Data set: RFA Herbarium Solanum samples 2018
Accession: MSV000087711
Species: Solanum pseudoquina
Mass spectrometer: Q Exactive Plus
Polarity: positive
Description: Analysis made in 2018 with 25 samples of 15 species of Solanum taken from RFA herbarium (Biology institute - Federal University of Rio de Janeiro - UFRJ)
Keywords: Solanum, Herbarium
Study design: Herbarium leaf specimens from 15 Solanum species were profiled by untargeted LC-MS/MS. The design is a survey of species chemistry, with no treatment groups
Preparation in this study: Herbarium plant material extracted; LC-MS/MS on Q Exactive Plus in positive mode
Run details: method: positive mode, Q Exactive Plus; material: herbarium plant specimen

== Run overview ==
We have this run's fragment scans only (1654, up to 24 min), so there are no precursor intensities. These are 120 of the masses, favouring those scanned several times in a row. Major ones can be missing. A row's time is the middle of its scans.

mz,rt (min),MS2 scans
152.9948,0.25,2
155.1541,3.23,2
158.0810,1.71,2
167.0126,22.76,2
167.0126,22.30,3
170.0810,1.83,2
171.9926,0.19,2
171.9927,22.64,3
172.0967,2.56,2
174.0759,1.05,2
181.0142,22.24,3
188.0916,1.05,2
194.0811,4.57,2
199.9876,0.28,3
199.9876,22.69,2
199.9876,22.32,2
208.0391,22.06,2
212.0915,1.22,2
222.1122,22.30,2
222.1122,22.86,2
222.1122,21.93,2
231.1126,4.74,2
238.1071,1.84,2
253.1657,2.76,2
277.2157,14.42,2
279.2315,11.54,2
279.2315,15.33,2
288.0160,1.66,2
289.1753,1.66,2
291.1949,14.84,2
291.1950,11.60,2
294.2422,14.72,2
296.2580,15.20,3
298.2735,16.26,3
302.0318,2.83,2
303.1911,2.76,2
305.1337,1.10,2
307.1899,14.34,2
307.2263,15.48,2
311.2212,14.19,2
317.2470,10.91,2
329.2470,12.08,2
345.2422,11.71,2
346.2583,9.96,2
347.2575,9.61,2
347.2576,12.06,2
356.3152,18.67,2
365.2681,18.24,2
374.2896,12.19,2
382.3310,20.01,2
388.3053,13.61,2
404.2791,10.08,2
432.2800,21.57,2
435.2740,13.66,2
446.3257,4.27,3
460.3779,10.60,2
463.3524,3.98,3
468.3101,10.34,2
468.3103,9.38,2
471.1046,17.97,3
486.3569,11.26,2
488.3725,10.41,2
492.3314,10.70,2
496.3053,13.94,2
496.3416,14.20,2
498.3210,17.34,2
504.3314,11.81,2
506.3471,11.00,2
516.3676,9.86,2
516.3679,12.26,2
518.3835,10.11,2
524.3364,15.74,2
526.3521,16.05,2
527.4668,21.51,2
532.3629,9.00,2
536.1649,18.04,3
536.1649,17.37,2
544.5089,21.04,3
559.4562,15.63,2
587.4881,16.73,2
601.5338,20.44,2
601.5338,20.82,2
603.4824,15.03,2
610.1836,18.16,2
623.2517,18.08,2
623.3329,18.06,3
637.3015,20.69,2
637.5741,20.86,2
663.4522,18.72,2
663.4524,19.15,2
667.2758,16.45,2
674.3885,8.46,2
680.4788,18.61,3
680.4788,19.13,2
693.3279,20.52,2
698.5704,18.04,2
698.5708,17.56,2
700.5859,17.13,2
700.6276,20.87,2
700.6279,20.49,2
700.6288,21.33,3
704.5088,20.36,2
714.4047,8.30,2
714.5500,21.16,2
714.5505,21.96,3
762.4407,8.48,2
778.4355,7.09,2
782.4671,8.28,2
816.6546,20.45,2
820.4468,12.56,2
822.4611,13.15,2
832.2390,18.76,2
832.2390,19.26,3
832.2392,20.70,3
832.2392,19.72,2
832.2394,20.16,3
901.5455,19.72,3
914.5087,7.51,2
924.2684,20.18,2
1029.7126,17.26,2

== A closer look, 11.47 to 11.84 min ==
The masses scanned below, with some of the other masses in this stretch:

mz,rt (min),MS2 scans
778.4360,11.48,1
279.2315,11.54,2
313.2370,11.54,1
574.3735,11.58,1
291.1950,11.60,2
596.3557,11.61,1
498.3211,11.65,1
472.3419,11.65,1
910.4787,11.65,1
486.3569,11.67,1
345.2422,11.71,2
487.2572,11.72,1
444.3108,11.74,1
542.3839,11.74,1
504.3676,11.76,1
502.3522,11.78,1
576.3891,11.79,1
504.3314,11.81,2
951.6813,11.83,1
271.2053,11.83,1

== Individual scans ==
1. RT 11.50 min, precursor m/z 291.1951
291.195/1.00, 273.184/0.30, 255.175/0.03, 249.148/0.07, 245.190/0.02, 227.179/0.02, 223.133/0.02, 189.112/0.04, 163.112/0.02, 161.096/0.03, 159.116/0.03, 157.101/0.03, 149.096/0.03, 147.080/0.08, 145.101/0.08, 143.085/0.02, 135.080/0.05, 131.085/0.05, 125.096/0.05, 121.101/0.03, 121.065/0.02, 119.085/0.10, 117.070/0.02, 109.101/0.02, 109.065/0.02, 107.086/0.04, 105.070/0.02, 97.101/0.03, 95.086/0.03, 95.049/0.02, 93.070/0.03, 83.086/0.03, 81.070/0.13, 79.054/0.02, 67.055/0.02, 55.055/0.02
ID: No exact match. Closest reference: FA 18:2;O3 ([M+H-2H2O]+ 293.2111), shifted by -2.0157 (-H2). Ion formula C18H27O3+. Treat the relationship as a lead only.
Peak formulas, by exact mass: 291.195 = C18H27O3+ precursor; 273.184 = C18H25O2+ (loss of H2O); 255.175 = C18H23O+ (loss of 2 H2O); 245.190 = C17H25O+ (loss of CH2O2); 227.179 = C17H23+ (loss of CH2O2 + H2O); 163.112 = C11H15O+ (loss of C7H12O2); 161.096 = C11H13O+ (loss of C7H14O2); 159.116 = C12H15+ (loss of C6H12O3); 157.101 = C12H13+ (loss of C6H14O3); 149.096 = C10H13O+ (loss of C8H14O2); 147.080 = C10H11O+ (loss of C8H16O2); 145.101 = C11H13+ (loss of C7H14O3); 143.085 = C11H11+ (loss of C7H16O3); 135.080 = C9H11O+ (loss of C9H16O2); 131.085 = C10H11+ (loss of C8H16O3); 125.096 = C8H13O+ (loss of C10H14O2); 121.101 = C9H13+ (loss of C9H14O3); 121.065 = C8H9O+ (loss of C10H18O2); 119.085 = C9H11+ (loss of C9H16O3); 117.070 = C9H9+ (loss of C9H18O3); 109.101 = C8H13+ (loss of C10H14O3); 109.065 = C7H9O+ (loss of C11H18O2); 107.086 = C8H11+ (loss of C10H16O3); 105.070 = C8H9+ (loss of C10H18O3); 97.101 = C7H13+ (loss of C11H14O3); 95.086 = C7H11+ (loss of C11H16O3); 95.049 = C6H7O+ (loss of C12H20O2); 93.070 = C7H9+ (loss of C11H18O3); 83.086 = C6H11+; 81.070 = C6H9+; 79.054 = C6H7+; 67.055 = C5H7+; 55.055 = C4H7+

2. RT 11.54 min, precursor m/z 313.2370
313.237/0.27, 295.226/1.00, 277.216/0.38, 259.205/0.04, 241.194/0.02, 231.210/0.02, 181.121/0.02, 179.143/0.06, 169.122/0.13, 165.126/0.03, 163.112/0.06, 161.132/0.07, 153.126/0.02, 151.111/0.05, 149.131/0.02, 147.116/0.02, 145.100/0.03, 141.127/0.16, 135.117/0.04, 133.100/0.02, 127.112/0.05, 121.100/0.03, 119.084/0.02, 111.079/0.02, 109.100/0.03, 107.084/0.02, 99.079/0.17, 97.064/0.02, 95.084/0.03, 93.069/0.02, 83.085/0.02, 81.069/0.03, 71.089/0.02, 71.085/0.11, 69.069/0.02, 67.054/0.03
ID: Level 3: related to FA 18:2;O, with +O (+15.9949 Da). Ion C18H33O4+, neutral C18H32O4. Probably an extra oxygen (hydroxylated or oxidized form); the site is not known. The formula is firmer than the structure.
Peak formulas, by exact mass: 313.237 = C18H33O4+ precursor; 295.226 = C18H31O3+ (loss of H2O); 277.216 = C18H29O2+ (loss of 2 H2O); 259.205 = C18H27O+ (loss of 3 H2O); 179.143 = C12H19O+ (loss of C6H14O3); 169.122 = C10H17O2+ (loss of C8H16O2); 163.112 = C11H15O+; 161.132 = C12H17+; 151.111 = C10H15O+ (loss of C8H18O3); 135.117 = C10H15+ (loss of C8H18O4); 133.100 = C10H13+; 127.112 = C8H15O+ (loss of C10H18O3); 119.084 = C9H11+; 97.064 = C6H9O+; 93.069 = C7H9+; 83.085 = C6H11+; 81.069 = C6H9+

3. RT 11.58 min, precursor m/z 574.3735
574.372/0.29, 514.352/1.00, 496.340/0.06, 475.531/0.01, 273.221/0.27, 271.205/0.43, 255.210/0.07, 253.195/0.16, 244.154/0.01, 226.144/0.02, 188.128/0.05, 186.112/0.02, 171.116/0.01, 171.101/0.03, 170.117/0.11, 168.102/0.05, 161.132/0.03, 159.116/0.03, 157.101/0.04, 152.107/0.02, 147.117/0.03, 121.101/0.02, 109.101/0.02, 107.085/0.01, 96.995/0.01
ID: Best ion formula, uncertain: C33H52NO7+. (p = 0.79).
Peak formulas, by exact mass: 574.372 = C33H52NO7+ precursor; 514.352 = C31H48NO5+ (loss of C2H4O2); 496.340 = C31H46NO4+ (loss of C2H6O3); 273.221 = C19H29O+; 271.205 = C19H27O+; 255.210 = C19H27+; 253.195 = C19H25+; 188.128 = C9H18NO3+; 170.117 = C9H16NO2+; 168.102 = C9H14NO2+

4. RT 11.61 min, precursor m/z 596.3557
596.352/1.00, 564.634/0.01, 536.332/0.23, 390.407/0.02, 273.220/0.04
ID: Best ion formula, uncertain: C33H51NNaO7+.

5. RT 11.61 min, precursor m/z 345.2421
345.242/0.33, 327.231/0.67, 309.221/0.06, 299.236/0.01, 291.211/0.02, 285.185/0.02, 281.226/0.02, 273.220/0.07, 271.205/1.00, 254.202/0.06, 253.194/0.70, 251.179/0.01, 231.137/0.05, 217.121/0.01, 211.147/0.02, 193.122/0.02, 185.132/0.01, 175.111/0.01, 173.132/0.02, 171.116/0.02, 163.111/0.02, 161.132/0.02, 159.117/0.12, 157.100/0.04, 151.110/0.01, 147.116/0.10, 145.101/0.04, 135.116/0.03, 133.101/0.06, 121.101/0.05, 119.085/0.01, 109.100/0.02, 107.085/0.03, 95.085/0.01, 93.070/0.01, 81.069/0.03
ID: Composition C22H33O3+; not identified further. (p = 1.00).
Peak formulas, by exact mass: 345.242 = C22H33O3+ precursor; 327.231 = C22H31O2+ (loss of H2O); 309.221 = C22H29O+ (loss of 2 H2O); 273.220 = C19H29O+ (loss of C3H4O2); 271.205 = C19H27O+ (loss of C3H6O2); 253.194 = C19H25+ (loss of C3H8O3); 231.137 = C15H19O2+ (loss of C7H14O); 159.117 = C12H15+ (loss of C10H18O3); 157.100 = C12H13+ (loss of C10H20O3); 147.116 = C11H15+ (loss of C11H18O3); 145.101 = C11H13+; 133.101 = C10H13+; 121.101 = C9H13+

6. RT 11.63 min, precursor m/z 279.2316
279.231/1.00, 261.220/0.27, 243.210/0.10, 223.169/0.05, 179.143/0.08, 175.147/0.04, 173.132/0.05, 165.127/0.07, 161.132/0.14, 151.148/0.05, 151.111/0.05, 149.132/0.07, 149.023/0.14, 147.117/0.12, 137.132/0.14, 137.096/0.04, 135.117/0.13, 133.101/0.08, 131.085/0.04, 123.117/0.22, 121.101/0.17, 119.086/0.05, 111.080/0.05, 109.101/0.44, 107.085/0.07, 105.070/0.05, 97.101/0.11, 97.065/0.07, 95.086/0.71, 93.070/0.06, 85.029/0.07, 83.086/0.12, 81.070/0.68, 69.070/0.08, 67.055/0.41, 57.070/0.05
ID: Composition C18H31O2+; not identified further. (p = 1.00).
Peak formulas, by exact mass: 279.231 = C18H31O2+ precursor; 261.220 = C18H29O+ (loss of H2O); 243.210 = C18H27+ (loss of 2 H2O); 223.169 = C14H23O2+ (loss of C4H8); 179.143 = C12H19O+ (loss of C6H12O); 175.147 = C13H19+ (loss of C5H12O2); 165.127 = C11H17O+ (loss of C7H14O); 161.132 = C12H17+ (loss of C6H14O2); 151.148 = C11H19+ (loss of C7H12O2); 151.111 = C10H15O+ (loss of C8H16O); 149.132 = C11H17+ (loss of C7H14O2); 147.117 = C11H15+ (loss of C7H16O2); 137.132 = C10H17+ (loss of C8H14O2); 137.096 = C9H13O+ (loss of C9H18O); 135.117 = C10H15+ (loss of C8H16O2); 133.101 = C10H13+ (loss of C8H18O2); 131.085 = C10H11+; 123.117 = C9H15+ (loss of C9H16O2); 121.101 = C9H13+ (loss of C9H18O2); 119.086 = C9H11+ (loss of C9H20O2); 111.080 = C7H11O+ (loss of C11H20O); 109.101 = C8H13+ (loss of C10H18O2); 107.085 = C8H11+ (loss of C10H20O2); 105.070 = C8H9+ (loss of C10H22O2); 97.101 = C7H13+ (loss of C11H18O2); 97.065 = C6H9O+ (loss of C12H22O); 95.086 = C7H11+ (loss of C11H20O2); 93.070 = C7H9+ (loss of C11H22O2); 85.029 = C4H5O2+ (loss of C14H26); 83.086 = C6H11+ (loss of C12H20O2); 81.070 = C6H9+ (loss of C12H22O2); 69.070 = C5H9+; 67.055 = C5H7+; 57.070 = C4H9+

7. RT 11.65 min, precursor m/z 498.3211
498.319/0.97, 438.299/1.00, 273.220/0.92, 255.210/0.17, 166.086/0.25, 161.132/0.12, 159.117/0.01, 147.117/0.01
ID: Ion C30H44NO5+, likely [M+H]+ of C30H43NO5; structure open. (p = 0.85).
Peak formulas, by exact mass: 498.319 = C30H44NO5+ precursor; 438.299 = C28H40NO3+ (loss of C2H4O2); 273.220 = C19H29O+; 255.210 = C19H27+; 166.086 = C9H12NO2+; 161.132 = C12H17+

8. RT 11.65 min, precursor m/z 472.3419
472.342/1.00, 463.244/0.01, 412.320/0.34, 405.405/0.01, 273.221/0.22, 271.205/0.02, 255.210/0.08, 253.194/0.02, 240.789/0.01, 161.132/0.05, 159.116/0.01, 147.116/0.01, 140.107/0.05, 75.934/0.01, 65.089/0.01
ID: Composition C29H46NO4+; not identified further. (p = 1.00).
Peak formulas, by exact mass: 472.342 = C29H46NO4+ precursor; 412.320 = C27H42NO2+ (loss of C2H4O2); 273.221 = C19H29O+ (loss of C10H17NO3); 271.205 = C19H27O+; 255.210 = C19H27+; 253.194 = C19H25+; 161.132 = C12H17+; 140.107 = C8H14NO+

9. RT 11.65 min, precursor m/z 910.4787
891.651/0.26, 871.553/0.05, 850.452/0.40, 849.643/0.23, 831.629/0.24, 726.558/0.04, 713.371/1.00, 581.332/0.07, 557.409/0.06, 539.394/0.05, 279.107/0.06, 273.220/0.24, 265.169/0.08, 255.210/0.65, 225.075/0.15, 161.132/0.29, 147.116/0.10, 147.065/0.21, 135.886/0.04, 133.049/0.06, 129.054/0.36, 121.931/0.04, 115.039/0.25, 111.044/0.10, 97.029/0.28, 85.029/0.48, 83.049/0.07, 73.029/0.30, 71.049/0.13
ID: Ion C46H72NO17+, likely [M+NH4]+ of C46H68O17; structure open. (p = 0.73).
Peak formulas, by exact mass: 581.332 = C31H49O10+; 539.394 = C31H55O7+; 279.107 = C11H19O8+; 273.220 = C19H29O+; 255.210 = C19H27+; 225.075 = C11H13O5+; 161.132 = C12H17+; 147.116 = C11H15+; 147.065 = C6H11O4+; 133.049 = C5H9O4+; 129.054 = C6H9O3+; 115.039 = C5H7O3+; 111.044 = C6H7O2+; 97.029 = C5H5O2+; 85.029 = C4H5O2+; 83.049 = C5H7O+; 73.029 = C3H5O2+; 71.049 = C4H7O+

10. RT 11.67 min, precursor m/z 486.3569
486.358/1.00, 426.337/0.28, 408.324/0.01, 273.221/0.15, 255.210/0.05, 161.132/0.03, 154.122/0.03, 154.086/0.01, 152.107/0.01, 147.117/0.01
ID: Best ion formula, uncertain: C30H48NO4+. (p = 0.78). Class: Steroids and steroid derivatives.
Peak formulas, by exact mass: 486.358 = C30H48NO4+ precursor; 426.337 = C28H44NO2+ (loss of C2H4O2); 273.221 = C19H29O+; 255.210 = C19H27+; 161.132 = C12H17+; 154.122 = C9H16NO+

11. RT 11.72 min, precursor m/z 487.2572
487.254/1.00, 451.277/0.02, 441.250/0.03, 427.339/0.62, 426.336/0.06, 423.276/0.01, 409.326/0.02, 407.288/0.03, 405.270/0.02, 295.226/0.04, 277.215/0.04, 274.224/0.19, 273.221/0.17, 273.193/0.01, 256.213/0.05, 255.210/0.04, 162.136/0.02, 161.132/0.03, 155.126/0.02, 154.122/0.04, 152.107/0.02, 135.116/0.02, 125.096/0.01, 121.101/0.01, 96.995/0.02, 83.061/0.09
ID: Low-mass fragments fit 161.132 C12H17+, 154.122 C9H16NO+, 83.061 C4H7N2+.

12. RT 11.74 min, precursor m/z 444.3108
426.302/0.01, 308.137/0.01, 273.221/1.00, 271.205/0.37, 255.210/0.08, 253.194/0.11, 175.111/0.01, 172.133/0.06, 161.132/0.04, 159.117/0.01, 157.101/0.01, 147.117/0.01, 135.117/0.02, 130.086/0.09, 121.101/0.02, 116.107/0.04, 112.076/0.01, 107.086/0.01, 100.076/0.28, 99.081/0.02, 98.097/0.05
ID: Best ion formula, uncertain: C27H42NO4+. (p = 0.81).
Peak formulas, by exact mass: 273.221 = C19H29O+ (loss of C8H13NO3); 271.205 = C19H27O+ (loss of C8H15NO3); 255.210 = C19H27+ (loss of C8H15NO4); 253.194 = C19H25+ (loss of C8H17NO4); 172.133 = C9H18NO2+; 161.132 = C12H17+; 130.086 = C6H12NO2+; 116.107 = C6H14NO+; 100.076 = C5H10NO+; 98.097 = C6H12N+

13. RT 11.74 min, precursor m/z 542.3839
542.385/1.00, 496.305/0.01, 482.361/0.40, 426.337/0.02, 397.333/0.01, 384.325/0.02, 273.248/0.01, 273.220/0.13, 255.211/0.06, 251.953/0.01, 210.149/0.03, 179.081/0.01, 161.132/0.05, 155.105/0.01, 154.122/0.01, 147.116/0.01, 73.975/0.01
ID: Ion C33H52NO5+, likely [M+H]+ of C33H51NO5; structure open. (p = 0.71).
Peak formulas, by exact mass: 542.385 = C33H52NO5+ precursor; 482.361 = C31H48NO3+ (loss of C2H4O2); 384.325 = C26H42NO+ (loss of C7H10O4); 273.220 = C19H29O+; 255.211 = C19H27+; 210.149 = C12H20NO2+; 161.132 = C12H17+

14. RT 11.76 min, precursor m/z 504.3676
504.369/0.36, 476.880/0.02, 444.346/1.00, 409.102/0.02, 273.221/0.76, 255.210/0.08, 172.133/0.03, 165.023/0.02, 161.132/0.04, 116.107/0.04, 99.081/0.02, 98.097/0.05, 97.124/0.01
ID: Composition C30H50NO5+; not identified further. (p = 0.99). Class: Steroids and steroid derivatives.
Peak formulas, by exact mass: 504.369 = C30H50NO5+ precursor; 444.346 = C28H46NO3+ (loss of C2H4O2); 273.221 = C19H29O+; 255.210 = C19H27+; 161.132 = C12H17+; 116.107 = C6H14NO+; 98.097 = C6H12N+

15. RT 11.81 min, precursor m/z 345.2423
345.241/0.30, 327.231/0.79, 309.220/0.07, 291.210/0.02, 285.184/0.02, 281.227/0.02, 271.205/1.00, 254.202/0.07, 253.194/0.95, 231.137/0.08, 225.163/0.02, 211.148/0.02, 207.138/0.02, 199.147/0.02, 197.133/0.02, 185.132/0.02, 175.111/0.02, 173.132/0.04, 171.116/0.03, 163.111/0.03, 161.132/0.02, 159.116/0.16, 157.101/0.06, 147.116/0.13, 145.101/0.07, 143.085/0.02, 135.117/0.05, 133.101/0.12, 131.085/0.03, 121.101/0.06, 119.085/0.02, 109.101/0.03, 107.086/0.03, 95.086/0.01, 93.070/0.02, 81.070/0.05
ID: Composition C22H33O3+; not identified further. (p = 1.00).
Ranked candidates: Dinorhyocholic acid, CC(C(=O)O)C1CCC2C3C(O)C(O)C4CC(O)CCC4(C)C3CCC12C as [M+H-2H2O]+: 17%; CC1C(=O)OC2CC3C4CCC5CC6OC6CC5(C)C4CCC3(C)C21 as [M+H]+: 9%; CC1C(=O)OC2CC3C4CCC5CC(O)C(O)CC5(C)C4CCC3(C)C21 as [M+H-H2O]+: 7%; CC(C(=O)O)C1CCC2C3CC(=O)C45CC4CCC5(C)C3CCC12C as [M+H]+: 4%; CC1C(=O)OC2CC3C4CCC5CC(=O)CCC5(C)C4CCC3(C)C21 as [M+H]+: 4%; other: 59%
Peak formulas, by exact mass: 345.241 = C22H33O3+ precursor; 327.231 = C22H31O2+ (loss of H2O); 309.220 = C22H29O+ (loss of 2 H2O); 271.205 = C19H27O+ (loss of C3H6O2); 253.194 = C19H25+ (loss of C3H8O3); 231.137 = C15H19O2+ (loss of C7H14O); 159.116 = C12H15+ (loss of C10H18O3); 157.101 = C12H13+ (loss of C10H20O3); 147.116 = C11H15+ (loss of C11H18O3); 145.101 = C11H13+; 135.117 = C10H15+; 133.101 = C10H13+; 121.101 = C9H13+; 81.070 = C6H9+

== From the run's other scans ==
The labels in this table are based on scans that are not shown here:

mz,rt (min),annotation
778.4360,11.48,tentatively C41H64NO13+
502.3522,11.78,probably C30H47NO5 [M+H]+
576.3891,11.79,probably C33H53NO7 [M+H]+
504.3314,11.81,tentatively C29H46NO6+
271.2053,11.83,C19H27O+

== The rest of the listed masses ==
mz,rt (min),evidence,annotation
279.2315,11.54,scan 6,C18H31O2+
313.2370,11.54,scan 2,C18H33O4+
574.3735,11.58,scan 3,tentatively C33H52NO7+
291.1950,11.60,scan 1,C18H27O3+
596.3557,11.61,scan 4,tentatively C33H51NNaO7+
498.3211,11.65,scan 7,probably C30H43NO5 [M+H]+
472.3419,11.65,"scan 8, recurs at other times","C29H46NO4+ (perhaps background, or a peak's tail)"
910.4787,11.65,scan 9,probably C46H68O17 [M+NH4]+
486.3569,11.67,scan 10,tentatively C30H48NO4+
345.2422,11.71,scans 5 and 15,C22H33O3+
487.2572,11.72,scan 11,unknown
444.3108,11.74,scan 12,tentatively C27H42NO4+
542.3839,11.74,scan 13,probably C33H51NO5 [M+H]+
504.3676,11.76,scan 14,C30H50NO5+
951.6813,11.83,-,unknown